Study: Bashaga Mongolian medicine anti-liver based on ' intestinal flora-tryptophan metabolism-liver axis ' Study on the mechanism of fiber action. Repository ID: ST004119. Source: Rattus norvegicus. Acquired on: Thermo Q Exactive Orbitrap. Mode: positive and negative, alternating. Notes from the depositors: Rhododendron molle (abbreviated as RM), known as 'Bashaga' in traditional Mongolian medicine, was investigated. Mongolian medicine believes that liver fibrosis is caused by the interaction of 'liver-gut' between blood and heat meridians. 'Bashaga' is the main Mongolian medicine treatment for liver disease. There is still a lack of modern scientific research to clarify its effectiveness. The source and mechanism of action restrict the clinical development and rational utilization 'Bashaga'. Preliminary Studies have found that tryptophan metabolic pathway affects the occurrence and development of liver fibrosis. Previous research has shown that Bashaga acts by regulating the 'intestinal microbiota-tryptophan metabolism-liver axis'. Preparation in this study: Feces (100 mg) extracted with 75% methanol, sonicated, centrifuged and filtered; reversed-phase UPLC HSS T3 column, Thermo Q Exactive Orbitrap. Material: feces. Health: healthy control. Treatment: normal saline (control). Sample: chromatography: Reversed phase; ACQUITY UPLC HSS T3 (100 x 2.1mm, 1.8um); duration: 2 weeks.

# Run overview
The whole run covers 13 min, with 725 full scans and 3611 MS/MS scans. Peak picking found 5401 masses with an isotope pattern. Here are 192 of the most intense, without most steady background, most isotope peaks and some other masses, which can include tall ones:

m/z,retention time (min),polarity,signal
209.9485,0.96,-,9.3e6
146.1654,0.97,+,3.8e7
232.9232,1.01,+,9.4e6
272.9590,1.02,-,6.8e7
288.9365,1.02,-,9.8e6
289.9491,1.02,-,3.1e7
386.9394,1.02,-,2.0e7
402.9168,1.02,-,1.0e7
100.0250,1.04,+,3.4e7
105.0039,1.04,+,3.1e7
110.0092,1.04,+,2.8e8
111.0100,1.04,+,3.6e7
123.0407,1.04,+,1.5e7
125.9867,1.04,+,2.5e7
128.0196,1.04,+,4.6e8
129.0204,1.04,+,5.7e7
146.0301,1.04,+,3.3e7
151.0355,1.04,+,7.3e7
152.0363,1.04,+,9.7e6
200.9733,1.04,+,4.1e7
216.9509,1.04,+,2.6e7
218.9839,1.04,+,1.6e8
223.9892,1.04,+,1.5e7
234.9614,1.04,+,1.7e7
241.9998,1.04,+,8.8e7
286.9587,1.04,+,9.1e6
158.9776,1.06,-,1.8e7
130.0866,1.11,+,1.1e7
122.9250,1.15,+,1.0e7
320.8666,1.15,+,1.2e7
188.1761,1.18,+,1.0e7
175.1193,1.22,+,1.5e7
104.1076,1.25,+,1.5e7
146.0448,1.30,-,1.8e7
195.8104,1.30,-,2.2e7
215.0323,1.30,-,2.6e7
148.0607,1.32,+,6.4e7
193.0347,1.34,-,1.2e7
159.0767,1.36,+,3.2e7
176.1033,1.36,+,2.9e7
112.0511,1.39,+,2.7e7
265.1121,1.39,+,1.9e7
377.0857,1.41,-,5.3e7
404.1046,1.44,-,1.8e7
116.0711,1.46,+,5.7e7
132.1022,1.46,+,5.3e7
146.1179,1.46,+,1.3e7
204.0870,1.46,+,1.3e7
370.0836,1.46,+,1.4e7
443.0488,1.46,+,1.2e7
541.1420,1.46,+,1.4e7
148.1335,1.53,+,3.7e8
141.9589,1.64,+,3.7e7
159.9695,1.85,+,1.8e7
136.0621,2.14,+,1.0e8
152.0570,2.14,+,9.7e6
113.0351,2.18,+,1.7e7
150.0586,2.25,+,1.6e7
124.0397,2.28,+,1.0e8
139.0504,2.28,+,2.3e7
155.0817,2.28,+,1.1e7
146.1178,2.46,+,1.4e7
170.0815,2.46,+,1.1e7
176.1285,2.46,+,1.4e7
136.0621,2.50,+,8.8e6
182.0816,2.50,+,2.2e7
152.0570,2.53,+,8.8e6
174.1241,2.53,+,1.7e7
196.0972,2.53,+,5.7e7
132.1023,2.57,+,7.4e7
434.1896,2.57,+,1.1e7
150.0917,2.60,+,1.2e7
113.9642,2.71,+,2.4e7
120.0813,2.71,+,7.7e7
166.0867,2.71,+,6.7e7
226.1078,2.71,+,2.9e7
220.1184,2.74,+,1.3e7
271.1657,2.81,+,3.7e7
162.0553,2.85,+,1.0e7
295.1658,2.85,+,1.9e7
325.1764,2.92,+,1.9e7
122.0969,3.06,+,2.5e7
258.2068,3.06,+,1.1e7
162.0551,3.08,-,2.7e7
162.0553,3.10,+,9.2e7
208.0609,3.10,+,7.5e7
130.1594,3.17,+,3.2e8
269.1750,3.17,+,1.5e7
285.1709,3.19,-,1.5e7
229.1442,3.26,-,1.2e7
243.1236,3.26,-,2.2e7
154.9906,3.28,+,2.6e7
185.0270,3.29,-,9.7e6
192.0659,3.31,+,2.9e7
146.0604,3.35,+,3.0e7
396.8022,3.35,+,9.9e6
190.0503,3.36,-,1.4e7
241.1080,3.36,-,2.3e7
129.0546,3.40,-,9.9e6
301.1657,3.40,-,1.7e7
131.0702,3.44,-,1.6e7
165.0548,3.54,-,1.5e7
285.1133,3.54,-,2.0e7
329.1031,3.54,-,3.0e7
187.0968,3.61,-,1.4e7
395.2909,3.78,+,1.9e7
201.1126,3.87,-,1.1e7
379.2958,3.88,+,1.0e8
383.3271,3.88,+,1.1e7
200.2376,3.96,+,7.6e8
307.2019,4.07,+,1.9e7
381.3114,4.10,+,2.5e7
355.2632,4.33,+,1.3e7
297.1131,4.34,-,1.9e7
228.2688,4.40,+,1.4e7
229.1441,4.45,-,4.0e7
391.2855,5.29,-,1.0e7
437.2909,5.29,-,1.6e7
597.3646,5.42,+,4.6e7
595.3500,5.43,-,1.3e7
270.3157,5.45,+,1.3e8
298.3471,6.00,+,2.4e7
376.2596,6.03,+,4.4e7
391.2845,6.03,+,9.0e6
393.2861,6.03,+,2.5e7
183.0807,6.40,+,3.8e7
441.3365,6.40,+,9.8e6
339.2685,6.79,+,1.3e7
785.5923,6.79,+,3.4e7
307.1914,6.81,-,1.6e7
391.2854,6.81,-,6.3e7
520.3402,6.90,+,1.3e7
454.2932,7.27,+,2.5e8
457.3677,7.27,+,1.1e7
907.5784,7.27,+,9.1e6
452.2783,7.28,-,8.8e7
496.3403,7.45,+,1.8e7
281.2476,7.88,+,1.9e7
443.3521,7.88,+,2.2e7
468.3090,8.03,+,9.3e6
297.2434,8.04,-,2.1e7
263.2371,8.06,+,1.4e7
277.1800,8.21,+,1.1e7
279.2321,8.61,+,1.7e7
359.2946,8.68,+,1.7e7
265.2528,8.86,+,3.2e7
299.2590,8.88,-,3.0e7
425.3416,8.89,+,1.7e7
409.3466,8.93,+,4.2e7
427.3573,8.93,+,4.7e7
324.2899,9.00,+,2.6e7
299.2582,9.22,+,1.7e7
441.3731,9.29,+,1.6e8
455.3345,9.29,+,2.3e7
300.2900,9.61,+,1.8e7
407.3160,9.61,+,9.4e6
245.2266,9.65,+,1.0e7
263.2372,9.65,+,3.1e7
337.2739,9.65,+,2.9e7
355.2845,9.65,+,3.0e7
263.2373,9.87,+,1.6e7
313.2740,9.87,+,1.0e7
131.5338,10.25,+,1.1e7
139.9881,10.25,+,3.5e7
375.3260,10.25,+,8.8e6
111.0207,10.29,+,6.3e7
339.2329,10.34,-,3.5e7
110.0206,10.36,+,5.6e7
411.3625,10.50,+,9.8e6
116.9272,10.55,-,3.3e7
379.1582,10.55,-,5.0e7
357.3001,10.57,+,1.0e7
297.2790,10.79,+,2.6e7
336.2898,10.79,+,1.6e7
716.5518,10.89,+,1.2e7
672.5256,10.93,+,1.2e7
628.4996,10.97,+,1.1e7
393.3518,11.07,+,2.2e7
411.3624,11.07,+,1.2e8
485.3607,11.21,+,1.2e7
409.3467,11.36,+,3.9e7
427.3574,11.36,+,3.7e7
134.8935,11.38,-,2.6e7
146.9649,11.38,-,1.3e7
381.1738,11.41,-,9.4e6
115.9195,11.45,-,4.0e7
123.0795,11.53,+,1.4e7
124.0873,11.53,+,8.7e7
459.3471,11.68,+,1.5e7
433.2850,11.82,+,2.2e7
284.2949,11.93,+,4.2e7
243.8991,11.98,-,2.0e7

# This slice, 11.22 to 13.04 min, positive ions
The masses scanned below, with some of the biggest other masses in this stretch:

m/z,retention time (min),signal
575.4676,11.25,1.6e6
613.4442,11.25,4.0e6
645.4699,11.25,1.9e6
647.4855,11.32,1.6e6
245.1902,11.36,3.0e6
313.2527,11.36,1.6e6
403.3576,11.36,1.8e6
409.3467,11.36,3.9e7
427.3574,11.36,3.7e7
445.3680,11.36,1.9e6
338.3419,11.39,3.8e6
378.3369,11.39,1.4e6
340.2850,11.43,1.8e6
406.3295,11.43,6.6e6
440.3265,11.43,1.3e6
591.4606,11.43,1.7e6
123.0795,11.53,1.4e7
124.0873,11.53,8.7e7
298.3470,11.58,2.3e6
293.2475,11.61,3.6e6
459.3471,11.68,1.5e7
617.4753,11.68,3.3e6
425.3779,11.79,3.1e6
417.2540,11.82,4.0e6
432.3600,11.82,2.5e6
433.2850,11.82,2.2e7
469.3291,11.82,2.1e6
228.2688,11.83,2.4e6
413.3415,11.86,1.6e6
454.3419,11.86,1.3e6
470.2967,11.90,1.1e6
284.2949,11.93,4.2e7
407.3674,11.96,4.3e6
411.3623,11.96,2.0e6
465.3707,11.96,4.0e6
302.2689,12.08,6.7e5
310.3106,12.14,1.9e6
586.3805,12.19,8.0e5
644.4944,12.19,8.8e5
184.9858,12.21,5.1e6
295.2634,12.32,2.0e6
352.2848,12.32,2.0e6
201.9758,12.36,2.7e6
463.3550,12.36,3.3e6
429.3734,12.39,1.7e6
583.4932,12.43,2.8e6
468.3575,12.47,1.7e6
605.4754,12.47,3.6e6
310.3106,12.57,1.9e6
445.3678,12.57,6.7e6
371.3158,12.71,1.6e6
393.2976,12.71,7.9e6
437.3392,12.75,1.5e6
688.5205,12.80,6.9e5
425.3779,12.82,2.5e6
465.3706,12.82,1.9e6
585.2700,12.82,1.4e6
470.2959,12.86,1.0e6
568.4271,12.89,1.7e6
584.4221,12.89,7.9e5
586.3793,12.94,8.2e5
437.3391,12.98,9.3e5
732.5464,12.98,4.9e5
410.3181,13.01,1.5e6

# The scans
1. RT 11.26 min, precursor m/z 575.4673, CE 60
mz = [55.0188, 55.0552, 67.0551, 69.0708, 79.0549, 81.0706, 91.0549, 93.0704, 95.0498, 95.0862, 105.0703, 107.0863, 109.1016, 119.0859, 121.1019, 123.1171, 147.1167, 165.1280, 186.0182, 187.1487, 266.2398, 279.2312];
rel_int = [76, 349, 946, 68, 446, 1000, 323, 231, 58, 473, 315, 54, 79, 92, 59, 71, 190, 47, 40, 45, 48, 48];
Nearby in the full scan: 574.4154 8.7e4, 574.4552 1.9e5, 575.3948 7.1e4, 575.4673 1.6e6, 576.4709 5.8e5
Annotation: Ion formula probably C36H63O5+.
Peak formulas, by exact mass: 187.1487 C14H19+; 165.1280 C11H17O+; 147.1167 C11H15+; 123.1171 C9H15+; 121.1019 C9H13+; 119.0859 C9H11+; 109.1016 C8H13+; 107.0863 C8H11+; 105.0703 C8H9+; 95.0862 C7H11+; 95.0498 C6H7O+; 93.0704 C7H9+; 91.0549 C7H7+; 81.0706 C6H9+; 79.0549 C6H7+; 69.0708 C5H9+; 67.0551 C5H7+; 55.0552 C4H7+; 55.0188 C3H3O+

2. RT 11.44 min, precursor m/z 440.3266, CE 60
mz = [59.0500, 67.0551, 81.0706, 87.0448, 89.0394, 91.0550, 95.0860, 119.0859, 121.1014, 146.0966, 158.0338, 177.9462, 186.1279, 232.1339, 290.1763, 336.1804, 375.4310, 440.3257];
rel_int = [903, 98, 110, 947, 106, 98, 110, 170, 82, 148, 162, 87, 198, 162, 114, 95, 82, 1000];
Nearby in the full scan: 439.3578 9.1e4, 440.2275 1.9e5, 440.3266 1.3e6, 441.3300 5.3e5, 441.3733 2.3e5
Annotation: Fragments with one fitting formula: 121.1014 C9H13+, 119.0859 C9H11+, 95.0860 C7H11+, 91.0550 C7H7+, 89.0394 C7H5+, 87.0448 C4H7O2+, 81.0706 C6H9+, 67.0551 C5H7+, 59.0500 C3H7O+.

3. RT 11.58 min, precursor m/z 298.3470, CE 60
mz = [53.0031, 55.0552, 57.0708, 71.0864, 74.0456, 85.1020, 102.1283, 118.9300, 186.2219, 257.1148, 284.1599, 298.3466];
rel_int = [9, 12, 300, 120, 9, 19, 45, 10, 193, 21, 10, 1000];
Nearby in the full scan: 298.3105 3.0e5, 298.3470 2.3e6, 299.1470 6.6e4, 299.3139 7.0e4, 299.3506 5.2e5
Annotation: Fragments with one fitting formula: 102.1283 C6H16N+, 85.1020 C6H13+, 71.0864 C5H11+, 57.0708 C4H9+.

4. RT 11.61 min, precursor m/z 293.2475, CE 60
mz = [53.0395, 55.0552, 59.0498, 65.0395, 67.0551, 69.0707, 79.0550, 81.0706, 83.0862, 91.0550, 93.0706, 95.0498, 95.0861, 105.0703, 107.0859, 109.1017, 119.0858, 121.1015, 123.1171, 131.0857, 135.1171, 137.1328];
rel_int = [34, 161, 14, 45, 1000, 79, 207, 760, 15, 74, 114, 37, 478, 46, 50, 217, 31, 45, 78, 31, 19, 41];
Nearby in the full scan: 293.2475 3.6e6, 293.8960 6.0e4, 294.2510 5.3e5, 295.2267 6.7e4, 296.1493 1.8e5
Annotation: A weak lead: FA 18:3 methyl ester, C19H32O2, [M+H]+.
Peak formulas, by exact mass: 137.1328 C10H17+; 123.1171 C9H15+; 121.1015 C9H13+; 109.1017 C8H13+; 107.0859 C8H11+; 105.0703 C8H9+; 95.0861 C7H11+; 93.0706 C7H9+; 91.0550 C7H7+; 81.0706 C6H9+; 79.0550 C6H7+; 69.0707 C5H9+; 67.0551 C5H7+; 65.0395 C5H5+; 55.0552 C4H7+

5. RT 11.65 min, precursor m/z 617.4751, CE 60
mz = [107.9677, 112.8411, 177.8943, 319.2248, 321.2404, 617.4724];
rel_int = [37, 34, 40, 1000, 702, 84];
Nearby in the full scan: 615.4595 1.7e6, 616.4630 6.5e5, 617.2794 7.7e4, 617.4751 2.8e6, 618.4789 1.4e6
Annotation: Ranked ion formulas (unconfirmed): C34H69N2O3S2+, score 0.66; C33H65N2O8+, score 0.23. Top candidate: [M+H]+ of C34H68N2O3S2. Assuming C34H69N2O3S2+: assigned ions: 321.2404 C16H37N2S2+, 319.2248 C16H35N2S2+.

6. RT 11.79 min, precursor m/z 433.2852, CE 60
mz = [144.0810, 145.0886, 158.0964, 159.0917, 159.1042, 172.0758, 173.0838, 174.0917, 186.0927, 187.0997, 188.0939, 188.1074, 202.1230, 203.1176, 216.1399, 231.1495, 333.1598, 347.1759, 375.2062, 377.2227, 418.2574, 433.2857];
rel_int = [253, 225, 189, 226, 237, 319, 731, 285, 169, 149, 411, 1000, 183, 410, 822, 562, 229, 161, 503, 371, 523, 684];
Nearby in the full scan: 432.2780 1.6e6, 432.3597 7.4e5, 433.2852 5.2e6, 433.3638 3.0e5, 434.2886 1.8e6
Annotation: Likely CCOc1ccc2c(c1)C(C)=CC(C)(C)N2c1cc(OCC)cc2c1NC(C)(C)C=C2C (C28H36N2O2, [M+H]+).
Structure candidates for C28H36N2O2 [M+H]+, most likely first: CCOc1ccc2c(c1)C(C)=CC(C)(C)N2c1cc(OCC)cc2c1NC(C)(C)C=C2C (0.73); none of these (0.27)
Peak formulas, by exact mass: 433.2857 precursor; 347.1759 C22H23N2O2+ (C6H14 lost); 231.1495 C14H19N2O+; 216.1399 C14H18NO+; 202.1230 C13H16NO+; 188.1074 C12H14NO+; 187.0997 C12H13NO+•; 186.0927 C12H12NO+; 174.0917 C11H12NO+; 173.0838 C11H11NO+•; 172.0758 C11H10NO+; 159.1042 C11H13N+•; 159.0917 C10H11N2+; 158.0964 C11H12N+; 145.0886 C10H11N+•; 144.0810 C10H10N+

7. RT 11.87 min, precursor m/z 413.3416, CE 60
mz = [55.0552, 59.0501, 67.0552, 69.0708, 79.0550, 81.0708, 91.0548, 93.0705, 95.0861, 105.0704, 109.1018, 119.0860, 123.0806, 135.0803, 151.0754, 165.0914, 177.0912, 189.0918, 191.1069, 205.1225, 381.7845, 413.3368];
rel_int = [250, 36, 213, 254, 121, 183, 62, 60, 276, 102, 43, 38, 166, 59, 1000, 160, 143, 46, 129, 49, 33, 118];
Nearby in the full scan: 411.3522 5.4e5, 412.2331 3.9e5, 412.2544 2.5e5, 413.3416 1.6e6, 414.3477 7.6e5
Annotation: C28H45O2+; most likely C28H44O2 as [M+H]+. No structure assigned. Likely class: Prenol lipids.
Peak formulas, by exact mass: 205.1225 C13H17O2+; 191.1069 C12H15O2+; 189.0918 C12H13O2+; 177.0912 C11H13O2+; 165.0914 C10H13O2+; 151.0754 C9H11O2+; 135.0803 C9H11O+; 123.0806 C8H11O+; 109.1018 C8H13+; 105.0704 C8H9+; 95.0861 C7H11+; 93.0705 C7H9+; 91.0548 C7H7+; 81.0708 C6H9+; 79.0550 C6H7+; 69.0708 C5H9+; 67.0552 C5H7+; 55.0552 C4H7+

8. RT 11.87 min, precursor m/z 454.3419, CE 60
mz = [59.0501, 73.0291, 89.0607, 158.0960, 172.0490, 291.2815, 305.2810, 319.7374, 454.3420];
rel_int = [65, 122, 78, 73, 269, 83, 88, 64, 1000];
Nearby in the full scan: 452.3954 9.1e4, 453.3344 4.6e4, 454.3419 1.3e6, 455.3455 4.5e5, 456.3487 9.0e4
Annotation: Fragments with one fitting formula: 89.0607 C4H9O2+, 73.0291 C3H5O2+. Often a marker: 89.0607 (polyethylene glycol unit); isomers are possible.

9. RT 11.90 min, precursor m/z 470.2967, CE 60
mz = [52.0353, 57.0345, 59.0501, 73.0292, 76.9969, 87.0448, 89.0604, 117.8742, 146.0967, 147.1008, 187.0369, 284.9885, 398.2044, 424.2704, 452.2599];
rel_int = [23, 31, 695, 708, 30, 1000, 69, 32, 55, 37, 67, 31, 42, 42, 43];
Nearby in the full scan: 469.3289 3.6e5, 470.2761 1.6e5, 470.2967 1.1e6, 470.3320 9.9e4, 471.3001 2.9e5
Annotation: Ion formula probably C21H44NO10+.
Peak formulas, by exact mass: 398.2044 C16H32NO10+ (C5H12 lost); 89.0604 C4H9O2+; 87.0448 C4H7O2+; 73.0292 C3H5O2+; 59.0501 C3H7O+

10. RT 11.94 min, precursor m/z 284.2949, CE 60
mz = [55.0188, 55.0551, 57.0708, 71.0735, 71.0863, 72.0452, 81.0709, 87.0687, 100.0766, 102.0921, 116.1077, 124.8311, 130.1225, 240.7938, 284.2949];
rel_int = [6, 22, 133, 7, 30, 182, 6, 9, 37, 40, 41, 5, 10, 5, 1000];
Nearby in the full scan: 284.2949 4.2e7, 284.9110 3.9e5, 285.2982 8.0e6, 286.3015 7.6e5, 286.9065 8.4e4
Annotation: Tentatively N,N-dimethylhexadecanamide, CCCCCCCCCCCCCCCC(=O)N(C)C or a related isomer (C18H37NO, [M+H]+). Likely class: Fatty Acyls.
Peak formulas, by exact mass: 284.2949 precursor; 130.1225 C7H16NO+; 116.1077 C6H14NO+; 102.0921 C5H12NO+; 100.0766 C5H10NO+; 72.0452 C3H6NO+; 71.0863 C5H11+; 57.0708 C4H9+; 55.0551 C4H7+

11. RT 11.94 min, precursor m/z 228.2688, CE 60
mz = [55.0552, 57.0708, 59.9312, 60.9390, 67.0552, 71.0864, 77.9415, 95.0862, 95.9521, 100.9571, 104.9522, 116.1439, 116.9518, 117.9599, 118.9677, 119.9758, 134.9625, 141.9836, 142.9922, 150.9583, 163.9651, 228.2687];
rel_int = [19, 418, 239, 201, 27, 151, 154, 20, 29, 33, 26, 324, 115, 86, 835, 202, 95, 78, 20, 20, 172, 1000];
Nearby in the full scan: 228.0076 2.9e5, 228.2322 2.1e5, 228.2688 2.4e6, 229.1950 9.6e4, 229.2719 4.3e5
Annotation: Ion formula probably C15H34N+.

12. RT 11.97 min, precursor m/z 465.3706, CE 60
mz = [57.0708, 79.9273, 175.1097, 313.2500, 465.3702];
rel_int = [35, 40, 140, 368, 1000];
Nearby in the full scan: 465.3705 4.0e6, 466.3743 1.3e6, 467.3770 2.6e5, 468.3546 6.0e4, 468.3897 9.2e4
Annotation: Ion formula probably C30H50NaO2+. A better scan would help confirm this.

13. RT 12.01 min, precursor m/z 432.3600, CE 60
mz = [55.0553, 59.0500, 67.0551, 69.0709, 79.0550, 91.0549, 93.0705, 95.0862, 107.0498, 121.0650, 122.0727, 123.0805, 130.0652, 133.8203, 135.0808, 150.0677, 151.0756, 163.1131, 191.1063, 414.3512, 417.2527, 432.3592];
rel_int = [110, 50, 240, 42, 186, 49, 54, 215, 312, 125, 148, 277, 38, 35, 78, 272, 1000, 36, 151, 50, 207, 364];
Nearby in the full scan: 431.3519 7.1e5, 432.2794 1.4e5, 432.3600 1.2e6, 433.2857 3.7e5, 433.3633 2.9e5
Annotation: Ranked ion formulas (unconfirmed): C26H46N3O2+, score 0.61. Top candidate: [M+H]+ of C26H45N3O2. Assuming C26H46N3O2+: assigned ions: 414.3512 C26H44N3O+, 151.0756 C9H11O2+, 150.0677 C7H8N3O+, 135.0808 C9H11O+, 123.0805 C8H11O+, 122.0727 C6H8N3+, 121.0650 C8H9O+, 107.0498 C7H7O+, 95.0862 C7H11+, 93.0705 C7H9+, 91.0549 C7H7+, 79.0550 C6H7+, 69.0709 C5H9+, 67.0551 C5H7+, 59.0500 C3H7O+, 55.0553 C4H7+.

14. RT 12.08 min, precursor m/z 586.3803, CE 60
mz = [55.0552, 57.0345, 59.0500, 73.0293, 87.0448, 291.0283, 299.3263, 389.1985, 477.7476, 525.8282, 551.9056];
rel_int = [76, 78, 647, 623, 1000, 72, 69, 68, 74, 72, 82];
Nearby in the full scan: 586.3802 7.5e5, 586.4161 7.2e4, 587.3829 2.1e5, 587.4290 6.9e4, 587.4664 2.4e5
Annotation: Ion formula probably C27H56NO12+. The call may need more than this one scan.
Peak formulas, by exact mass: 87.0448 C4H7O2+; 73.0293 C3H5O2+; 59.0500 C3H7O+; 57.0345 C3H5O+; 55.0552 C4H7+

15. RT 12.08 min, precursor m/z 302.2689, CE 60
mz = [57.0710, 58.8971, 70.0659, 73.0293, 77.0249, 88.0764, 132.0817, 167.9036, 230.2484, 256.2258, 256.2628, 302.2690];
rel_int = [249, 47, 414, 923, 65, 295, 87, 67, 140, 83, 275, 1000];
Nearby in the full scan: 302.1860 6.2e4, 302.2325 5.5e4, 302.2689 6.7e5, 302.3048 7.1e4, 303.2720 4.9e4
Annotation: C17H36NO3+; most likely C17H35NO3 as [M+H]+. No structure assigned.
Peak formulas, by exact mass: 302.2690 precursor; 230.2484 C14H32NO+ (C3H4O2 lost); 88.0764 C4H10NO+; 73.0293 C3H5O2+; 70.0659 C4H8N+; 57.0710 C4H9+

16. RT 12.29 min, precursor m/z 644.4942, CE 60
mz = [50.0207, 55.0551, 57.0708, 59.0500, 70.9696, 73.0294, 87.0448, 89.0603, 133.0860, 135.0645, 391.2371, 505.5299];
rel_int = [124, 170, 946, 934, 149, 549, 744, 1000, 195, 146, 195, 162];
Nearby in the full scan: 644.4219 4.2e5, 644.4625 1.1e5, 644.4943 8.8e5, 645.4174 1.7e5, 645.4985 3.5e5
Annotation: C32H70NO11+; most likely C32H66O11 as [M+NH4]+. No structure assigned.
Structure candidates for C32H66O11 [M+NH4]+, most likely first: CCCCCCCCCCCCOCCOCCOCCOCCOCCOCCOCCOCCOCCOCCO (0.61); none of these (0.39)
Peak formulas, by exact mass: 133.0860 C6H13O3+; 89.0603 C4H9O2+; 87.0448 C4H7O2+; 73.0294 C3H5O2+; 59.0500 C3H7O+; 57.0708 C4H9+; 55.0551 C4H7+

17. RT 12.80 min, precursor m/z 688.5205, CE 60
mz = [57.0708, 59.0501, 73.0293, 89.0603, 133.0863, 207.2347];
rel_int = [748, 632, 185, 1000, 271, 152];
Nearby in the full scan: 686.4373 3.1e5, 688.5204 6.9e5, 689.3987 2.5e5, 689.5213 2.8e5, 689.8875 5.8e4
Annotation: C34H74NO12+; most likely C34H70O12 as [M+NH4]+. No structure assigned. Likely class: Organooxygen compounds.
Structure candidates for C34H70O12 [M+NH4]+, most likely first: CCCCCCCCCCCCOCCOCCOCCOCCOCCOCCOCCOCCOCCOCCOCCO (0.44); none of these (0.56)
Peak formulas, by exact mass: 133.0863 C6H13O3+; 89.0603 C4H9O2+; 73.0293 C3H5O2+; 59.0501 C3H7O+; 57.0708 C4H9+

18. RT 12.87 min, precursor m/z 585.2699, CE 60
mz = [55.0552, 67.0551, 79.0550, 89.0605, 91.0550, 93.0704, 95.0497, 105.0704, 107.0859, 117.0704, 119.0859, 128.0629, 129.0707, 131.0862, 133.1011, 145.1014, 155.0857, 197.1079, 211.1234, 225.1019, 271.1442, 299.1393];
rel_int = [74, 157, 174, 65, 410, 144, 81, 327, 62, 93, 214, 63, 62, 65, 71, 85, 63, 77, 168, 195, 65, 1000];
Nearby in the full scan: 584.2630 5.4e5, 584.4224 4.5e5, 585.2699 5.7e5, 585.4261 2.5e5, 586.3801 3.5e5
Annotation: Fragments with one fitting formula: 145.1014 C11H13+, 131.0862 C10H11+, 129.0707 C10H9+, 119.0859 C9H11+, 117.0704 C9H9+, 107.0859 C8H11+, 105.0704 C8H9+, 95.0497 C6H7O+, 93.0704 C7H9+, 91.0550 C7H7+, 89.0605 C4H9O2+, 79.0550 C6H7+, 67.0551 C5H7+. Often a marker: 91.0550 (benzyl or tropylium); isomers are possible.

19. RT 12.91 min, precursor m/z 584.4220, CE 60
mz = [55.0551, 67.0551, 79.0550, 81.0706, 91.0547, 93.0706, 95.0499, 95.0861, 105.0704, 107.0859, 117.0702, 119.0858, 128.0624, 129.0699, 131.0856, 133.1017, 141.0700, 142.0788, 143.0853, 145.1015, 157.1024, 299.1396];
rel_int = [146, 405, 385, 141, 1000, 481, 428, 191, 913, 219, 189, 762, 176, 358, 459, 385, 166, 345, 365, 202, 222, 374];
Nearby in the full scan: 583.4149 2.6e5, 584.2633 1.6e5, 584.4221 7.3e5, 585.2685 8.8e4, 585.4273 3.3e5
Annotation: Fragments with one fitting formula: 157.1024 C12H13+, 145.1015 C11H13+, 141.0700 C11H9+, 133.1017 C10H13+, 119.0858 C9H11+, 117.0702 C9H9+, 107.0859 C8H11+, 105.0704 C8H9+, 95.0861 C7H11+, 95.0499 C6H7O+, 93.0706 C7H9+, 91.0547 C7H7+, 81.0706 C6H9+, 79.0550 C6H7+, 67.0551 C5H7+, 55.0551 C4H7+. Often a marker: 91.0547 (benzyl or tropylium); isomers are possible.

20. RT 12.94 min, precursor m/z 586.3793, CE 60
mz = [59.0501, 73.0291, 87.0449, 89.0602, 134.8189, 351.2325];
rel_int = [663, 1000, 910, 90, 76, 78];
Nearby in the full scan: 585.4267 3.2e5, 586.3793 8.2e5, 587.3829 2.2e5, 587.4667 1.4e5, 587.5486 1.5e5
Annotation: Fragments with one fitting formula: 89.0602 C4H9O2+, 87.0449 C4H7O2+, 73.0291 C3H5O2+.

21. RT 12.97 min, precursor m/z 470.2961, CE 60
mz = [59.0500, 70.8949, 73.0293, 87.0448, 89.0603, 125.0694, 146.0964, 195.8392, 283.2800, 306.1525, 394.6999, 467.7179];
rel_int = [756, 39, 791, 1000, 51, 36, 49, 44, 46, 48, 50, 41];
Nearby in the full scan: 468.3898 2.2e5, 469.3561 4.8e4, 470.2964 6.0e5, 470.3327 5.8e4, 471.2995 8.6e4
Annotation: Ion formula probably C21H44NO10+.
Peak formulas, by exact mass: 89.0603 C4H9O2+; 87.0448 C4H7O2+; 73.0293 C3H5O2+; 59.0500 C3H7O+

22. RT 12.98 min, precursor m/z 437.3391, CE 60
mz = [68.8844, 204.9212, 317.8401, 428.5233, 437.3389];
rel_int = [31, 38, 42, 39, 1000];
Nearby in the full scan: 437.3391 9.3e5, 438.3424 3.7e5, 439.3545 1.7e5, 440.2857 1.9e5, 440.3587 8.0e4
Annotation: Composition C28H46NaO2+; not identified further. This ion alone may not settle the call.

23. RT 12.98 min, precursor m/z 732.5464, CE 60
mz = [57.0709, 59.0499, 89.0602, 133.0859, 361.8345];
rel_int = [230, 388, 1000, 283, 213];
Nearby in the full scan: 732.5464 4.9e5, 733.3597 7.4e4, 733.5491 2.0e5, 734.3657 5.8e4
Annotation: Tentatively CCCCCCCCCCCCOCCOCCOCCOCCOCCOCCOCCOCCOCCOCCOCCOCCO or a related isomer (C36H74O13, [M+NH4]+).
Structure candidates for C36H74O13 [M+NH4]+, most likely first: CCCCCCCCCCCCOCCOCCOCCOCCOCCOCCOCCOCCOCCOCCOCCOCCO (0.33); CCCCCCOCCOCCOCCOCCOCCOCCOCCOCCOCCOCCOCCOCCOCCCCCC (0.03); CCCCCCCCCCCCC(O)COCCOCCOCCOCCOCCOCCOCCOCCOCCOCCOCCO (0.03); none of these (0.61)
Peak formulas, by exact mass: 133.0859 C6H13O3+; 89.0602 C4H9O2+; 59.0499 C3H7O+; 57.0709 C4H9+

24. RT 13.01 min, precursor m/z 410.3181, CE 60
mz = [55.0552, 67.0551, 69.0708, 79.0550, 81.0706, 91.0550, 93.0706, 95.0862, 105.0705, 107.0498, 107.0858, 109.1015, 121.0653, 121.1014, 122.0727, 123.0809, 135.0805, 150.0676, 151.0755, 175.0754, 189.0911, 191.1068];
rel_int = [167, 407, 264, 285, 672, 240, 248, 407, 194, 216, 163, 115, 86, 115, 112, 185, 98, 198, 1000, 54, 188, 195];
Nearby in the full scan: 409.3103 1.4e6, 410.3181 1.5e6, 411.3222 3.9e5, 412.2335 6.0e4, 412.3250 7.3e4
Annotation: Fragments with one fitting formula: 123.0809 C8H11O+, 121.1014 C9H13+, 121.0653 C8H9O+, 109.1015 C8H13+, 107.0858 C8H11+, 107.0498 C7H7O+, 105.0705 C8H9+, 95.0862 C7H11+, 93.0706 C7H9+, 91.0550 C7H7+, 81.0706 C6H9+, 79.0550 C6H7+, 69.0708 C5H9+, 67.0551 C5H7+. Often a marker: 91.0550 (benzyl or tropylium); isomers are possible.

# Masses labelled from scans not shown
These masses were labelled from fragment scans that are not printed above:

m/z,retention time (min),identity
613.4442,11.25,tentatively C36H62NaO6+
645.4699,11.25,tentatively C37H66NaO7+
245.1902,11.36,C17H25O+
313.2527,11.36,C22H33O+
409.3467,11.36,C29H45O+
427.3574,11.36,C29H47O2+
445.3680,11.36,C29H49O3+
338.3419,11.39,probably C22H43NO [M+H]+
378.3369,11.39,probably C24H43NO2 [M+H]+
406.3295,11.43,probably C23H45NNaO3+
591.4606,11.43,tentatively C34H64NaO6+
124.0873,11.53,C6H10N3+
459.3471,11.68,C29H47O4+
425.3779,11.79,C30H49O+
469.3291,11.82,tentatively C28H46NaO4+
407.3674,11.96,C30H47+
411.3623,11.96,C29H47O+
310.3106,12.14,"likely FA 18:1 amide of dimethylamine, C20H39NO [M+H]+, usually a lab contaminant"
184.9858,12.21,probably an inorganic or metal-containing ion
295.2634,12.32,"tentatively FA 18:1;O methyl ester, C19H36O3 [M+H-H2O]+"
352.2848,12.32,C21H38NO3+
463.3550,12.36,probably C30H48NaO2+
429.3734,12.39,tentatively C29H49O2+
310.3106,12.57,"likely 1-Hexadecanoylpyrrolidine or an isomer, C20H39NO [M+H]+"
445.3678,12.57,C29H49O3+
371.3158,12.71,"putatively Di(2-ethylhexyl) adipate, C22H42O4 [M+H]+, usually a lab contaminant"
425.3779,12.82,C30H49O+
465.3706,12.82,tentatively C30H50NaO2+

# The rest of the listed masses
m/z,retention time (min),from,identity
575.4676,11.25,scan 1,tentatively C36H63O5+
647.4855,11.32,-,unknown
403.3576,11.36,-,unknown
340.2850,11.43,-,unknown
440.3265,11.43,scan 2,unknown
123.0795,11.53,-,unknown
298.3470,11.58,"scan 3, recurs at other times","unknown (perhaps background, or a peak's tail)"
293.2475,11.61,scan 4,"tentatively FA 18:3 methyl ester, C19H32O2 [M+H]+"
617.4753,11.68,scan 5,unknown
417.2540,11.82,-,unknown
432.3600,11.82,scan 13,unknown
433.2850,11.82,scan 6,"likely CCOc1ccc2c(c1)C(C)=CC(C)(C)N2c1cc(OCC)cc2c1NC(C)(C)C=C2C, C28H36N2O2 [M+H]+, usually a lab contaminant"
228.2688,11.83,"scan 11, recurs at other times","tentatively C15H34N+ (perhaps background, or a peak's tail)"
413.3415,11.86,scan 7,probably C28H44O2 [M+H]+
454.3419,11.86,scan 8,unknown
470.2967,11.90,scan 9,tentatively C21H44NO10+
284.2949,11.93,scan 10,"tentatively N,N-dimethylhexadecanamide or an isomer, C18H37NO [M+H]+, usually a lab contaminant"
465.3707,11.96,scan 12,tentatively C30H50NaO2+
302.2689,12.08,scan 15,probably C17H35NO3 [M+H]+
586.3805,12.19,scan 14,tentatively C27H56NO12+
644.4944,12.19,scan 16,probably C32H66O11 [M+NH4]+
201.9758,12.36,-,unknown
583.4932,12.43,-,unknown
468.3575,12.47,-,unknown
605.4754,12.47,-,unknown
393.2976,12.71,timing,"probably [M+Na]+ of the molecule that gives 371.3158 (putatively Di(2-ethylhexyl) adipate), usually a lab contaminant"
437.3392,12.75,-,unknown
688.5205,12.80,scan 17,probably C34H70O12 [M+NH4]+
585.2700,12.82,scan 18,unknown
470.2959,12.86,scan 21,tentatively C21H44NO10+
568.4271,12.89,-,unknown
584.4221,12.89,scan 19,unknown
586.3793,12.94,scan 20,unknown
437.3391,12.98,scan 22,probably C28H46NaO2+
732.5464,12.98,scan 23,"tentatively CCCCCCCCCCCCOCCOCCOCCOCCOCCOCCOCCOCCOCCOCCOCCOCCO or an isomer, C36H74O13 [M+NH4]+, usually a lab contaminant"
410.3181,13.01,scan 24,unknown

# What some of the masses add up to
- At 12.71 min, 2 masses probably come from one molecule, putatively Di(2-ethylhexyl) adipate (C22H42O4), usually a lab contaminant: 371.3158 [M+H]+ and 393.2976 [M+Na]+.